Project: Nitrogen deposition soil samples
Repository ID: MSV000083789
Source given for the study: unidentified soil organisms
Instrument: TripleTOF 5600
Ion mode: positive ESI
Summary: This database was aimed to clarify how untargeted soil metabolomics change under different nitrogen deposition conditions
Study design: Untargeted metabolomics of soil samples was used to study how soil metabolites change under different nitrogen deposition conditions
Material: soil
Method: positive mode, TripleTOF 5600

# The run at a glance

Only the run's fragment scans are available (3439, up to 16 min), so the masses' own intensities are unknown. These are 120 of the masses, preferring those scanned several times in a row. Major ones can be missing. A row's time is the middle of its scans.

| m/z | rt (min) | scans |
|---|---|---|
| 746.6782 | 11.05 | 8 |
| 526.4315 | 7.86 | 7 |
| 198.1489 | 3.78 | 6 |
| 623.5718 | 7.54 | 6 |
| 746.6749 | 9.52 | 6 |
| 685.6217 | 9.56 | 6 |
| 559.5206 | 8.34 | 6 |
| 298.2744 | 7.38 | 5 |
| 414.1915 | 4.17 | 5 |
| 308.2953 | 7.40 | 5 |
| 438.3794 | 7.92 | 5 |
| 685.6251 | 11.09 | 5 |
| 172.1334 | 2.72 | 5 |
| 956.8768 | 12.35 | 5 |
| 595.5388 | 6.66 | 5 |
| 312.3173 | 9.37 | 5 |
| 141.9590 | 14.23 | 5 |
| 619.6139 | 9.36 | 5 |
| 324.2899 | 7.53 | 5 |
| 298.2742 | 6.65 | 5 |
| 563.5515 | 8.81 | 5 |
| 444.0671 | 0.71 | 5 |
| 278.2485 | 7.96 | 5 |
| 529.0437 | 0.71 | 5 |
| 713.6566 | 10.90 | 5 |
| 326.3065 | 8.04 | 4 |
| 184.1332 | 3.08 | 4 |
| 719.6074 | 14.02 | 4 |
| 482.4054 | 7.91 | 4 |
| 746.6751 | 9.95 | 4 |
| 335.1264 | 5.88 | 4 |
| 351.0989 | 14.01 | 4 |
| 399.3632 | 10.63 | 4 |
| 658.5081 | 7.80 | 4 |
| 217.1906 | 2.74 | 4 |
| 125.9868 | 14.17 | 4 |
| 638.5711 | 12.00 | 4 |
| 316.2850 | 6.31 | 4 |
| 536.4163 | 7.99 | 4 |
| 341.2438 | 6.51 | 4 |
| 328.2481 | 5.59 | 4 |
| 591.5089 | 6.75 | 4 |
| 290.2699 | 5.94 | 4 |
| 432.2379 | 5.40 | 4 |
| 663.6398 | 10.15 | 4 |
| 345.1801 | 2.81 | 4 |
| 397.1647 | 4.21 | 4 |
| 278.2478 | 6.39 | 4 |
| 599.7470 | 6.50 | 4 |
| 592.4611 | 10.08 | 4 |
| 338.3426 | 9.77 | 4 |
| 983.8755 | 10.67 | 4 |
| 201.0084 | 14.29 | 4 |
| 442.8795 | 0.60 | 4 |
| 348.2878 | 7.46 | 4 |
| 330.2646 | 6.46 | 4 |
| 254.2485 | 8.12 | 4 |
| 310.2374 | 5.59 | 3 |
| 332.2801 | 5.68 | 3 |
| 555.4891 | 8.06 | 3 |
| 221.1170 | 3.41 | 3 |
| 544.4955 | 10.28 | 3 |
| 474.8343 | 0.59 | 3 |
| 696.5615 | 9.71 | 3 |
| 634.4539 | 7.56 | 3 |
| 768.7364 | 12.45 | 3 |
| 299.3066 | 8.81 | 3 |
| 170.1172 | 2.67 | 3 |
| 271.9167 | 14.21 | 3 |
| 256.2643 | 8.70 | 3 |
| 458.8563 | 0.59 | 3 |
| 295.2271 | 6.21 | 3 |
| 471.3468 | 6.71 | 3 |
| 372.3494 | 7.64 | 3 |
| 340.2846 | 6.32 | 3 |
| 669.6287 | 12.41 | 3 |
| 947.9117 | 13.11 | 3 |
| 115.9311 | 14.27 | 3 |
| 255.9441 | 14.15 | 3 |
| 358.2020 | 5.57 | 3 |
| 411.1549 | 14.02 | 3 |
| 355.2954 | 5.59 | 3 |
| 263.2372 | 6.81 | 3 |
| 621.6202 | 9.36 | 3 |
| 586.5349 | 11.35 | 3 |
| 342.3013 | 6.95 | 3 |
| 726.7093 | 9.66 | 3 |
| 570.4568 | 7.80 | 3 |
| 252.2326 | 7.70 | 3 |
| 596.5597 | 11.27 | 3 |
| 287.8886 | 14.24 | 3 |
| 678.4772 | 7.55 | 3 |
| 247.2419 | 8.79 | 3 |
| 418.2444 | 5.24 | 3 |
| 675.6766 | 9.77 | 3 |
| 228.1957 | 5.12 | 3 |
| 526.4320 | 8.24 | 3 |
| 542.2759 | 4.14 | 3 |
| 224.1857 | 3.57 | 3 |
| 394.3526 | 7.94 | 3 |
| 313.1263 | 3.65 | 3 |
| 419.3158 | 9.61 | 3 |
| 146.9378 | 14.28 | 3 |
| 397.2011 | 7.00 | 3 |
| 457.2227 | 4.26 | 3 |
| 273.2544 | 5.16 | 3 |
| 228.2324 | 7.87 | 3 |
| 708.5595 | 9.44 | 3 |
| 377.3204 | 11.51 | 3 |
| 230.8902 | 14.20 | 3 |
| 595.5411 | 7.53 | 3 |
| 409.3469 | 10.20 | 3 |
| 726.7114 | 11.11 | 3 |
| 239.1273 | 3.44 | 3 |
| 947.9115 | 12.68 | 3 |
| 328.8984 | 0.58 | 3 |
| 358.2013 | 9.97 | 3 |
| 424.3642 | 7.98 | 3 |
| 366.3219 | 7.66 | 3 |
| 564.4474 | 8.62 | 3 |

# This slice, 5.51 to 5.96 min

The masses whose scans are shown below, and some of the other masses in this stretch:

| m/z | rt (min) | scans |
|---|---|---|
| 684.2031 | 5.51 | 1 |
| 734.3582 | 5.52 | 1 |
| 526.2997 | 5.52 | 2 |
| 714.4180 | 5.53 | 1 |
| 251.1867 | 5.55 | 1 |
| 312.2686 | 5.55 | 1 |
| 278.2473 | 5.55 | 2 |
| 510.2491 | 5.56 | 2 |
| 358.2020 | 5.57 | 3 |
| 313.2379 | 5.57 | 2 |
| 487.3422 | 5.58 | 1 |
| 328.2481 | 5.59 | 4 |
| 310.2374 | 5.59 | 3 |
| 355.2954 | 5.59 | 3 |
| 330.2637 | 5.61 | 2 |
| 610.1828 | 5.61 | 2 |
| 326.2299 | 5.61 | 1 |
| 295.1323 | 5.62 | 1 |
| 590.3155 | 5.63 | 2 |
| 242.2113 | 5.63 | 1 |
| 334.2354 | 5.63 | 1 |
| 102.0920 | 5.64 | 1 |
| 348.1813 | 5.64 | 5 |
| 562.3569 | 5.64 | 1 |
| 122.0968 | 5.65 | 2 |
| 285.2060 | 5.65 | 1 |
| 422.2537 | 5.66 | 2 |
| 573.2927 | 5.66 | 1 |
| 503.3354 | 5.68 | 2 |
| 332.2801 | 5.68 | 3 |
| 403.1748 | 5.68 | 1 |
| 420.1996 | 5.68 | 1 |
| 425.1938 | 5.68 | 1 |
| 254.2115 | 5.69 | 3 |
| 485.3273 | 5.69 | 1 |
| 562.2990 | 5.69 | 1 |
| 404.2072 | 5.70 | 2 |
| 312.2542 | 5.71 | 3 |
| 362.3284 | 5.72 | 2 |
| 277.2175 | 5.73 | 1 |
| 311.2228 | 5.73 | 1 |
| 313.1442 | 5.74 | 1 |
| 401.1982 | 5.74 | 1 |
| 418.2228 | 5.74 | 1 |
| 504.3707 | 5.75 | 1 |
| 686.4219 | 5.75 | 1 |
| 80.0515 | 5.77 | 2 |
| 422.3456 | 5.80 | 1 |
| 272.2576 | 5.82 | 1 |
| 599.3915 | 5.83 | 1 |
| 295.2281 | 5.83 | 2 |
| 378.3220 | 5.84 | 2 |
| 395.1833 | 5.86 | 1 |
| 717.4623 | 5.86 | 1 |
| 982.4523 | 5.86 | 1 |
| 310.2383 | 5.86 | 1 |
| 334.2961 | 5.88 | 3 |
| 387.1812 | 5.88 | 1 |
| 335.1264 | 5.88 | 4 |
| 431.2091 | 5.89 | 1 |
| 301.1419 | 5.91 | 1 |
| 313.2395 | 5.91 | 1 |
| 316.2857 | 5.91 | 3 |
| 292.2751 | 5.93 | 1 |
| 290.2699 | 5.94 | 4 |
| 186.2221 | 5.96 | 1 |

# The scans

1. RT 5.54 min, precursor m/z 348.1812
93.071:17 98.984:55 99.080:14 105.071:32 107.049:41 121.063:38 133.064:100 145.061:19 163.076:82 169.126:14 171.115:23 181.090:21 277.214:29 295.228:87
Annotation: Ion formula C19H26NO5+; adduct and structure open. A better scan would help confirm this.
Annotated peaks:
m/z 93.071 C7H9+
m/z 99.080 C6H11O+
m/z 105.071 C8H9+
m/z 107.049 C7H7O+
m/z 133.064 C9H9O+
m/z 163.076 C10H11O2+

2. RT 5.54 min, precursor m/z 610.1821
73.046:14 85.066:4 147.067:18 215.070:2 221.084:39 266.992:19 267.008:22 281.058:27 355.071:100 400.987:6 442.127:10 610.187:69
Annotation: Reads as siloxane background ion.

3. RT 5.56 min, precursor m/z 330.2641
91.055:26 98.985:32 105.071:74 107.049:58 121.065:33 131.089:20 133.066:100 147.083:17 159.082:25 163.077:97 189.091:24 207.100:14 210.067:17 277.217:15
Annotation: Best ion formula, uncertain: C18H36NO4+.
Annotated peaks:
m/z 91.055 C7H7+
m/z 105.071 C8H9+
m/z 107.049 C7H7O+
m/z 121.065 C8H9O+
m/z 133.066 C9H9O+
m/z 159.082 C11H11O+
m/z 277.217 C18H29O2+ (loss of 2 H2O + NH3)

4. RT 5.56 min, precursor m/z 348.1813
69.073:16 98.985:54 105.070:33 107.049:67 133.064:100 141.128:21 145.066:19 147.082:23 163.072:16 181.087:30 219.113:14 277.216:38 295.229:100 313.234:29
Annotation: Ion C19H26NO5+, likely [M+NH4]+ of C19H22O5; structure open. A better scan would help confirm this.
Structure candidates for C19H22O5 [M+NH4]+, most likely first:
OCC(O)COc1ccc(Cc2ccc(OCC3CO3)cc2)cc1, p=19%
something else, p=81%
Annotated peaks:
m/z 105.070 C8H9+
m/z 107.049 C7H7O+
m/z 133.064 C9H9O+
m/z 141.128 C9H17O+
m/z 145.066 C10H9O+
m/z 147.082 C10H11O+
m/z 181.087 C10H13O3+

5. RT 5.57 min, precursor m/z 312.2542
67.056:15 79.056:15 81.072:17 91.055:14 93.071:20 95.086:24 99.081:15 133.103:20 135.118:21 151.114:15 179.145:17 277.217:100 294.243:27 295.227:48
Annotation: Ion formula C18H34NO3+; adduct and structure open.
Annotated peaks:
m/z 67.056 C5H7+
m/z 81.072 C6H9+
m/z 91.055 C7H7+
m/z 93.071 C7H9+
m/z 95.086 C7H11+
m/z 99.081 C6H11O+
m/z 133.103 C10H13+
m/z 135.118 C10H15+
m/z 277.217 C18H29O2+ (loss of H2O + NH3)
m/z 294.243 C18H32NO2+ (loss of H2O)
m/z 295.227 C18H31O3+ (loss of NH3)

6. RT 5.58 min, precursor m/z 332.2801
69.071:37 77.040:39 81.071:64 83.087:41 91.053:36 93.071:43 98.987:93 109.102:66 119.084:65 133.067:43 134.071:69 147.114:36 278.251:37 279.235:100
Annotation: Best ion formula, uncertain: C18H38NO4+.

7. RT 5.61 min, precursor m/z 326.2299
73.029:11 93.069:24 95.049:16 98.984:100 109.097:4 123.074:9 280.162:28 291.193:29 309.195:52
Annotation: Best ion formula, uncertain: C18H32NO4+. A better scan would help confirm this.

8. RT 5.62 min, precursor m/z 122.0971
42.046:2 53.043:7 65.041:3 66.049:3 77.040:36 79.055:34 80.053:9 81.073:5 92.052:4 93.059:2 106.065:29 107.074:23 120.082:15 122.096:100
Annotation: Ion C8H12N+, likely [M+H]+ of C8H11N; structure open. Class: Pyridines and derivatives.
Structure candidates for C8H11N [M+H]+, most likely first:
2,4,6-Trimethylpyridine, Cc1cc(C)nc(C)c1, p=28%
2,3,6-trimethylpyridine, Cc1ccc(C)c(C)n1, p=6%
2,3,5-Trimethylpyridine, Cc1cnc(C)c(C)c1, p=4%
something else, p=62%
Annotated peaks:
m/z 77.040 C6H5+ (loss of C2H7N)
m/z 79.055 C6H7+ (loss of C2H5N)
m/z 106.065 C7H8N+ (loss of CH4)
m/z 122.096 C8H12N+ (precursor)

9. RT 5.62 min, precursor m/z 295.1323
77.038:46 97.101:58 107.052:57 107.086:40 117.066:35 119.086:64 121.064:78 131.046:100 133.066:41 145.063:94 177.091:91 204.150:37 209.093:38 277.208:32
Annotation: Small ions: 107.086 C8H11+, 97.101 C7H13+. No confident formula. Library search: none.

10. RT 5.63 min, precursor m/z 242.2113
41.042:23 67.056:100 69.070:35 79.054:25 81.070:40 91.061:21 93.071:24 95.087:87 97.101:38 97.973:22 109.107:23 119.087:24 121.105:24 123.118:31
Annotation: Ion formula C14H28NO2+; adduct and structure open.
Annotated peaks:
m/z 69.070 C5H9+
m/z 79.054 C6H7+
m/z 81.070 C6H9+
m/z 93.071 C7H9+
m/z 95.087 C7H11+
m/z 97.101 C7H13+
m/z 119.087 C9H11+
m/z 123.118 C9H15+

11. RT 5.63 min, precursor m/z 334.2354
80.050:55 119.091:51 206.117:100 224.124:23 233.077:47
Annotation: Ion formula C18H33NNaO3+; adduct and structure open. This ion alone may not settle the call.
Annotated peaks:
m/z 80.050 C5H6N+
m/z 206.117 C10H17NNaO2+

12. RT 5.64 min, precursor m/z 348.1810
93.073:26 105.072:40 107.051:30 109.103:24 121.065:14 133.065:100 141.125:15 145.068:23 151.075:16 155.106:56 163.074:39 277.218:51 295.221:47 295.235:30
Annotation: Ion formula C19H26NO5+; adduct and structure open. Much of the strong signal is not assigned to this ion.

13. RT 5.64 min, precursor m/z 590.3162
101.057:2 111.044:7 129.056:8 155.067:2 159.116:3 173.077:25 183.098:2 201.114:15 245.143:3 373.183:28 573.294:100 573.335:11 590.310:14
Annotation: Ion C28H48NO12+, likely [M+NH4]+ of C28H44O12; structure open.
Structure candidates for C28H44O12 [M+NH4]+, most likely first:
O=C1CCCCC(=O)OCCCCOC(=O)CCC(=O)OCCCCOC(=O)CCCCC(=O)OCCCCO1 (in silico), p=11%
something else, p=89%
Annotated peaks:
m/z 111.044 C6H7O2+
m/z 129.056 C6H9O3+
m/z 201.114 C10H17O4+
m/z 573.294 C28H45O12+ (loss of NH3)

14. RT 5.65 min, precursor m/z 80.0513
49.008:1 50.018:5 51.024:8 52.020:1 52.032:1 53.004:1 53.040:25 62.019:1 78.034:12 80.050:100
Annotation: Ion formula C5H6N+; adduct and structure open. Class: Pyridines and derivatives.
Annotated peaks:
m/z 51.024 C4H3+ (loss of CH3N)
m/z 53.040 C4H5+ (loss of HCN)
m/z 80.050 C5H6N+ (precursor)

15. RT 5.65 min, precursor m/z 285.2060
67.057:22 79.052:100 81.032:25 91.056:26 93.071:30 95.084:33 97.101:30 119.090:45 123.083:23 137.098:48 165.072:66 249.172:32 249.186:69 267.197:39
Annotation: Ion C16H29O4+, likely [M+H]+ of C16H28O4; structure open. Much of the strong signal is not assigned to this ion.

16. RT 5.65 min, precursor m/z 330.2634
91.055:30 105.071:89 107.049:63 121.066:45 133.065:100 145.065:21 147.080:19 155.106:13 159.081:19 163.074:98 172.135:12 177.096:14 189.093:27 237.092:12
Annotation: Best ion formula, uncertain: C18H36NO4+.
Annotated peaks:
m/z 91.055 C7H7+
m/z 105.071 C8H9+
m/z 107.049 C7H7O+
m/z 121.066 C8H9O+
m/z 133.065 C9H9O+
m/z 145.065 C10H9O+
m/z 147.080 C10H11O+
m/z 155.106 C9H15O2+
m/z 159.081 C11H11O+
m/z 172.135 C9H18NO2+

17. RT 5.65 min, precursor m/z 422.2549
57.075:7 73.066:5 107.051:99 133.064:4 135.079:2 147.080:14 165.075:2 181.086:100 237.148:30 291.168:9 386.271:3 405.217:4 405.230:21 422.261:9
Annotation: Ion C23H36NO6+, likely [M+NH4]+ of C23H32O6; structure open.
Annotated peaks:
m/z 73.066 C4H9O+
m/z 133.064 C9H9O+
m/z 147.080 C10H11O+
m/z 181.086 C10H13O3+
m/z 237.148 C14H21O3+
m/z 405.230 C23H33O6+ (loss of NH3)

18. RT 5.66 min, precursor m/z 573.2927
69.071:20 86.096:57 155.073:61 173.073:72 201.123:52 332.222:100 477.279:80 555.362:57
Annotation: Appears at about the same time as scan 13, and together they fit one molecule, C28H44O12, as [M+NH4]+ there and [M+H]+ here. Going by this scan only: Small ions: 86.096 C5H12N+, 69.071 C5H9+. Often a marker: 86.096 (leucine or isoleucine immonium); isomers are possible. No confident formula. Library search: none.

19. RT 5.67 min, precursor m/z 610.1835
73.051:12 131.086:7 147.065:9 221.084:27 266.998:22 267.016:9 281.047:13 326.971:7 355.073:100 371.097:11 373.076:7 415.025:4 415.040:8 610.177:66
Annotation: Reads as siloxane background ion. A better scan would help confirm this.

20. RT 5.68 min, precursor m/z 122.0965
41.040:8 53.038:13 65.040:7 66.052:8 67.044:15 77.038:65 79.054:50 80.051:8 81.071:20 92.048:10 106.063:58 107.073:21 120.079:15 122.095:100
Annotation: Mass differences fit C3H6 to 80.051, C2H7N to 77.038. Small ions: 81.071 C6H9+, 80.051 C5H6N+, 65.040 C5H5+, 41.040 C3H5+. No confident formula. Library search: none.

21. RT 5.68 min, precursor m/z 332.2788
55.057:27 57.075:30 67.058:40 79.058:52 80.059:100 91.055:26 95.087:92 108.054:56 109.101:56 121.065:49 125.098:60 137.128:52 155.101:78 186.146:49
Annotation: Ion formula C18H38NO4+; adduct and structure open. A better scan would help confirm this.

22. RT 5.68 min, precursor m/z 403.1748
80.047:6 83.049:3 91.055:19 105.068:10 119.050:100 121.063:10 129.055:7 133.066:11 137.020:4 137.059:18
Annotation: Ion C22H27O7+, likely [M+H]+ of C22H26O7; structure open. Class: Benzene and substituted derivatives.
Structure candidates for C22H26O7 [M+H]+, most likely first:
Cc1ccc(C2OC3COC(c4ccc(CO)cc4)OC3C(C(O)CO)O2)cc1 (in silico), p=6%
Cc1ccc(C2OCC3OC(c4ccc(CO)cc4)OC(C(O)CO)C3O2)cc1 (in silico), p=4%
Cc1ccc(C(=O)OCC(O)C(O)C(O)C2COC(c3ccc(C)cc3)O2)cc1 (in silico), p=4%
something else, p=86%
Annotated peaks:
m/z 91.055 C7H7+
m/z 119.050 C8H7O+
m/z 129.055 C6H9O3+
m/z 133.066 C9H9O+
m/z 137.059 C8H9O2+

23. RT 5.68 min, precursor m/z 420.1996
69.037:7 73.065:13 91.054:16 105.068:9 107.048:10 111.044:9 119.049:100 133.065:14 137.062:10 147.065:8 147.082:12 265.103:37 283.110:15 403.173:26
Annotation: Elutes with scan 22, and the two masses fit one molecule, C22H26O7, as [M+H]+ there and [M+NH4]+ here. That would make the ion C22H30NO7+.
Annotated peaks:
m/z 73.065 C4H9O+
m/z 91.054 C7H7+
m/z 107.048 C7H7O+
m/z 111.044 C6H7O2+
m/z 119.049 C8H7O+
m/z 133.065 C9H9O+
m/z 147.065 C6H11O4+
m/z 147.082 C10H11O+
m/z 403.173 C22H27O7+ (loss of NH3)

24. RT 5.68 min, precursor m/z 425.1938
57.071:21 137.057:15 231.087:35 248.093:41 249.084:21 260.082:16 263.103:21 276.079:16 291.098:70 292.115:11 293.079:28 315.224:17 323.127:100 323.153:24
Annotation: Best ion formula, uncertain: C25H29O6+. A better scan would help confirm this.

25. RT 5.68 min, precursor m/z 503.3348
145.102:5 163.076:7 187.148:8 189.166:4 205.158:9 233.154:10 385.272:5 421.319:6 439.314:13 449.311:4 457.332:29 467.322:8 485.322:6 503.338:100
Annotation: Best ion formula, uncertain: C30H47O6+.
Annotated peaks:
m/z 145.102 C11H13+
m/z 163.076 C10H11O2+
m/z 187.148 C14H19+
m/z 189.166 C14H21+
m/z 205.158 C14H21O+
m/z 233.154 C15H21O2+
m/z 385.272 C25H37O3+
m/z 457.332 C29H45O4+ (loss of CH2O2)
m/z 503.338 C30H47O6+ (precursor)

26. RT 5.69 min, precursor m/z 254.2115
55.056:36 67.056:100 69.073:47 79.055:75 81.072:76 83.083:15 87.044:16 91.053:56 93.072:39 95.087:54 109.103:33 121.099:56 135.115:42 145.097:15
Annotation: Ion formula C15H28NO2+; adduct and structure open. A better scan would help confirm this. Much of the strong signal is not assigned to this ion.

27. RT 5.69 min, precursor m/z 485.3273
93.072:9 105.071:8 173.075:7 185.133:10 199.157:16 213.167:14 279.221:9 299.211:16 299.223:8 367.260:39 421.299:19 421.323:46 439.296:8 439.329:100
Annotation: Ion formula C30H45O5+; adduct and structure open. A better scan would help confirm this.

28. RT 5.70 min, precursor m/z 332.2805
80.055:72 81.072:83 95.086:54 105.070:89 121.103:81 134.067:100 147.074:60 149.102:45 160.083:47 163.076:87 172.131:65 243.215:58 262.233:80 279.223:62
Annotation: Ion formula C18H38NO4+; adduct and structure open. A better scan would help confirm this.

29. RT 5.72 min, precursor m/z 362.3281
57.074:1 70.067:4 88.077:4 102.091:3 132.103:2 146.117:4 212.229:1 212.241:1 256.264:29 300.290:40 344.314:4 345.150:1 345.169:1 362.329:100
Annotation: Tentatively CCCCCCCCCCCCN(CCOCCO)CCOCCO or a related isomer (C20H43NO4, [M+H]+). Class: Organonitrogen compounds.
Annotated peaks:
m/z 70.067 C4H8N+
m/z 88.077 C4H10NO+
m/z 102.091 C5H12NO+
m/z 132.103 C6H14NO2+
m/z 146.117 C7H16NO2+
m/z 256.264 C16H34NO+
m/z 300.290 C18H38NO2+ (loss of C2H6O2)
m/z 344.314 C20H42NO3+ (loss of H2O)
m/z 362.329 C20H44NO4+ (precursor)

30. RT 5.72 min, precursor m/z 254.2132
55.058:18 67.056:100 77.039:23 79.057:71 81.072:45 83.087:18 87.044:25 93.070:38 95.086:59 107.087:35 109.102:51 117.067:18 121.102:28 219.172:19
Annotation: Ion formula C15H28NO2+; adduct and structure open. A better scan would help confirm this. Much of the strong signal is not assigned to this ion.

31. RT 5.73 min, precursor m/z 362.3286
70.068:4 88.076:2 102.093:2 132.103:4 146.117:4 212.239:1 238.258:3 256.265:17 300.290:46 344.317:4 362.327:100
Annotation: Tentatively CCCCCCCCCCCCN(CCOCCO)CCOCCO or a related isomer (C20H43NO4, [M+H]+). Class: Organonitrogen compounds.
Annotated peaks:
m/z 132.103 C6H14NO2+
m/z 146.117 C7H16NO2+
m/z 256.265 C16H34NO+
m/z 300.290 C18H38NO2+ (loss of C2H6O2)
m/z 344.317 C20H42NO3+ (loss of H2O)
m/z 362.327 C20H44NO4+ (precursor)

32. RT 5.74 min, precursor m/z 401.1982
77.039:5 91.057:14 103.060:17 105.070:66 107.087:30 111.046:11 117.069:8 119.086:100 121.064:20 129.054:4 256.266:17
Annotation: Tentatively CCc1ccc(C2OC3COC(c4ccc(C)cc4)OC3C(C(O)CO)O2)cc1 or a related isomer (C23H28O6, [M+H]+).
Structure candidates for C23H28O6 [M+H]+, most likely first:
CCc1ccc(C2OC3COC(c4ccc(C)cc4)OC3C(C(O)CO)O2)cc1, p=18%
CCc1ccc(C2OCC3OC(c4ccc(C)cc4)OC(C(O)CO)C3O2)cc1, p=13%
Cc1ccc(C2OCC3OC(c4ccc(C)c(C)c4)OC(C(O)CO)C3O2)cc1, p=10%
Cc1ccc(C2OC3COC(c4ccc(C)c(C)c4)OC3C(C(O)CO)O2)cc1, p=6%
something else, p=53%
Annotated peaks:
m/z 77.039 C6H5+
m/z 105.070 C8H9+
m/z 107.087 C8H11+
m/z 117.069 C9H9+
m/z 119.086 C9H11+
m/z 121.064 C8H9O+
m/z 129.054 C6H9O3+

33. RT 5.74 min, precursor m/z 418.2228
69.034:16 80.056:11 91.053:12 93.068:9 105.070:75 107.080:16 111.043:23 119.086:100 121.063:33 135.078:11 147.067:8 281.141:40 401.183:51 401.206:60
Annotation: Elutes with scan 32, and together they fit one molecule, C23H28O6, as [M+H]+ there and [M+NH4]+ here. That would make the ion C23H32NO6+.
Structure candidates for C23H28O6 [M+NH4]+, most likely first:
Cc1ccc(C2OCC3OC(c4ccc(C)c(C)c4)OC(C(O)CO)C3O2)cc1, p=8%
CCc1ccc(C2OC3COC(c4ccc(C)cc4)OC3C(C(O)CO)O2)cc1, p=5%
Cc1ccc(C2OC3COC(c4ccc(C)c(C)c4)OC3C(C(O)CO)O2)cc1, p=4%
CCc1ccc(C2OCC3OC(c4ccc(C)cc4)OC(C(O)CO)C3O2)cc1, p=3%
something else, p=80%
Annotated peaks:
m/z 69.034 C4H5O+
m/z 91.053 C7H7+
m/z 105.070 C8H9+
m/z 111.043 C6H7O2+
m/z 119.086 C9H11+
m/z 281.141 C15H21O5+

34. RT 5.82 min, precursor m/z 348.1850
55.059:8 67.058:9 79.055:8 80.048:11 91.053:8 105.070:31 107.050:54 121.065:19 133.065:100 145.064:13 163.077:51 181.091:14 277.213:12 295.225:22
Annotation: Ion C19H26NO5+, likely [M+NH4]+ of C19H22O5; structure open.
Structure candidates for C19H22O5 [M+NH4]+, most likely first:
OCC(O)COc1ccc(Cc2ccc(OCC3CO3)cc2)cc1, p=18%
OCC(O)COc1ccccc1Cc1ccccc1OCC1CO1, p=6%
OCC(O)COc1ccccc1Cc1ccc(OCC2CO2)cc1, p=5%
something else, p=71%
Annotated peaks:
m/z 79.055 C6H7+
m/z 91.053 C7H7+
m/z 105.070 C8H9+
m/z 107.050 C7H7O+
m/z 121.065 C8H9O+
m/z 133.065 C9H9O+
m/z 145.064 C10H9O+
m/z 163.077 C10H11O2+

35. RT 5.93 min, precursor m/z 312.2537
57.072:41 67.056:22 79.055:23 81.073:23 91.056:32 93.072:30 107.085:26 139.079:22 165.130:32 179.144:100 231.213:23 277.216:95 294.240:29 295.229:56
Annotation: Ion formula C18H34NO3+; adduct and structure open.
Annotated peaks:
m/z 79.055 C6H7+
m/z 91.056 C7H7+
m/z 107.085 C8H11+
m/z 179.144 C12H19O+
m/z 231.213 C17H27+
m/z 277.216 C18H29O2+ (loss of H2O + NH3)
m/z 295.229 C18H31O3+ (loss of NH3)

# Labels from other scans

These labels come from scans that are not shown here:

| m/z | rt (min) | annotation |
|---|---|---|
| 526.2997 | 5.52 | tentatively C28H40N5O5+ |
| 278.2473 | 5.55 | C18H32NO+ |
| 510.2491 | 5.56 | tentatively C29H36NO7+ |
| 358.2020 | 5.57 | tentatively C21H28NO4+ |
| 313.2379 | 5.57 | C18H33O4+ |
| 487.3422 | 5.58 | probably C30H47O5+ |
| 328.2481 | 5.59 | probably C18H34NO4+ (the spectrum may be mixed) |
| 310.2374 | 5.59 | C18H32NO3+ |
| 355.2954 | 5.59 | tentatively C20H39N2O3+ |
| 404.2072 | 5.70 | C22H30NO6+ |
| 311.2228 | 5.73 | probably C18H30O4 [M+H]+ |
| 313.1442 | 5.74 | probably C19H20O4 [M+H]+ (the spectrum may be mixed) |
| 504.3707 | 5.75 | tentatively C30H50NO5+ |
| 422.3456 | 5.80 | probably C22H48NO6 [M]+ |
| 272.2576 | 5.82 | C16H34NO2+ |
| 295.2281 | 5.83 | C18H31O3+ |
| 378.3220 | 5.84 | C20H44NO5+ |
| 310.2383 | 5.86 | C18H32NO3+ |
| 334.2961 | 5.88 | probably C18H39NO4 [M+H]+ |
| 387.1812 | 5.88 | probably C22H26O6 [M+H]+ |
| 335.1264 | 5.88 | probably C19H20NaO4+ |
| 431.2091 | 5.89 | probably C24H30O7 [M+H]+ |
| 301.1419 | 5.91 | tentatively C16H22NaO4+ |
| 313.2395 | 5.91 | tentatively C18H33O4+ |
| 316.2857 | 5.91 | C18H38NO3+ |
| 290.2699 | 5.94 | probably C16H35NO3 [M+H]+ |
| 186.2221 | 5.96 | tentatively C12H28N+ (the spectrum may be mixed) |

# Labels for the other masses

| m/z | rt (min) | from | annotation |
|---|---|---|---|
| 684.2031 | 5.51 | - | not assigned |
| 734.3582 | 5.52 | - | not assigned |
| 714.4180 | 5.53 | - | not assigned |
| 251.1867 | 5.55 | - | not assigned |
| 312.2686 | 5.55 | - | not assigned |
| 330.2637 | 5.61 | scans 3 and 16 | tentatively C18H36NO4+ |
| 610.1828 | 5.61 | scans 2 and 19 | probably a siloxane background ion |
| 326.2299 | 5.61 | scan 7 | tentatively C18H32NO4+ |
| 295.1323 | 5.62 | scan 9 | not assigned |
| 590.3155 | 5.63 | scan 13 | probably C28H44O12 [M+NH4]+ |
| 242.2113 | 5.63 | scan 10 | C14H28NO2+ |
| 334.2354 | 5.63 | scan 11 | probably C18H33NNaO3+ |
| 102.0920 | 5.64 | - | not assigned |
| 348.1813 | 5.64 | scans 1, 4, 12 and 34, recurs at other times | probably C19H22O5 [M+NH4]+ (perhaps background, or a peak's tail) |
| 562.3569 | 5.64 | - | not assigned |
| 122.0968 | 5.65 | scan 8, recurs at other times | probably C8H11N [M+H]+ (perhaps background, or a peak's tail) |
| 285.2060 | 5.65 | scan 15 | probably C16H28O4 [M+H]+ (the spectrum may be mixed) |
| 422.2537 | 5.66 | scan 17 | probably C23H32O6 [M+NH4]+ |
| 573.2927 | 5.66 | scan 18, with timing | probably [M+H]+ of the molecule that gives 590.3155 (C28H44O12) |
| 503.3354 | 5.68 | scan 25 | tentatively C30H47O6+ |
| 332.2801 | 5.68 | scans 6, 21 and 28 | tentatively C18H38NO4+ |
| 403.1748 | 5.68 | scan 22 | probably C22H26O7 [M+H]+ |
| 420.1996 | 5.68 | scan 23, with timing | probably [M+NH4]+ of the molecule that gives 403.1748 (C22H26O7) |
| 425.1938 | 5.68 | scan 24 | tentatively C25H29O6+ |
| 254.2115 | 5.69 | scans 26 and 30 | probably C15H28NO2+ (the spectrum may be mixed) |
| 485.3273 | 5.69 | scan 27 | probably C30H45O5+ |
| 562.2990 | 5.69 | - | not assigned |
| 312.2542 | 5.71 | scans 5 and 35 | C18H34NO3+ |
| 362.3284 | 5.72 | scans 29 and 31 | tentatively CCCCCCCCCCCCN(CCOCCO)CCOCCO or an isomer, C20H43NO4 [M+H]+, usually a lab contaminant |
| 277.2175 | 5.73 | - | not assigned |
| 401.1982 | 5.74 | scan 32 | tentatively CCc1ccc(C2OC3COC(c4ccc(C)cc4)OC3C(C(O)CO)O2)cc1 or an isomer, C23H28O6 [M+H]+ |
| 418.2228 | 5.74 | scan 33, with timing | probably [M+NH4]+ of the molecule that gives 401.1982 (C23H28O6) |
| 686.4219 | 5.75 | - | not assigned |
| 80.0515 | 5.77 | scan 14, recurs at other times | C5H6N+ (perhaps background, or a peak's tail) |
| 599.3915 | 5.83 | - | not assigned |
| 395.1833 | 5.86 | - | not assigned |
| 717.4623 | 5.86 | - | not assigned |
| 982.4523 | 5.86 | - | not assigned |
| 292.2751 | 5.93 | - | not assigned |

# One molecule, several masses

- At 5.63 min, 2 masses probably come from one molecule, C28H44O12: 590.3155 [M+NH4]+ and 573.2927 [M+H]+.
- At 5.68 min, 2 masses probably come from one molecule, C22H26O7: 403.1748 [M+H]+ and 420.1996 [M+NH4]+.
- At 5.74 min, 2 masses probably come from one molecule, tentatively CCc1ccc(C2OC3COC(c4ccc(C)cc4)OC3C(C(O)CO)O2)cc1 or an isomer (C23H28O6): 401.1982 [M+H]+ and 418.2228 [M+NH4]+.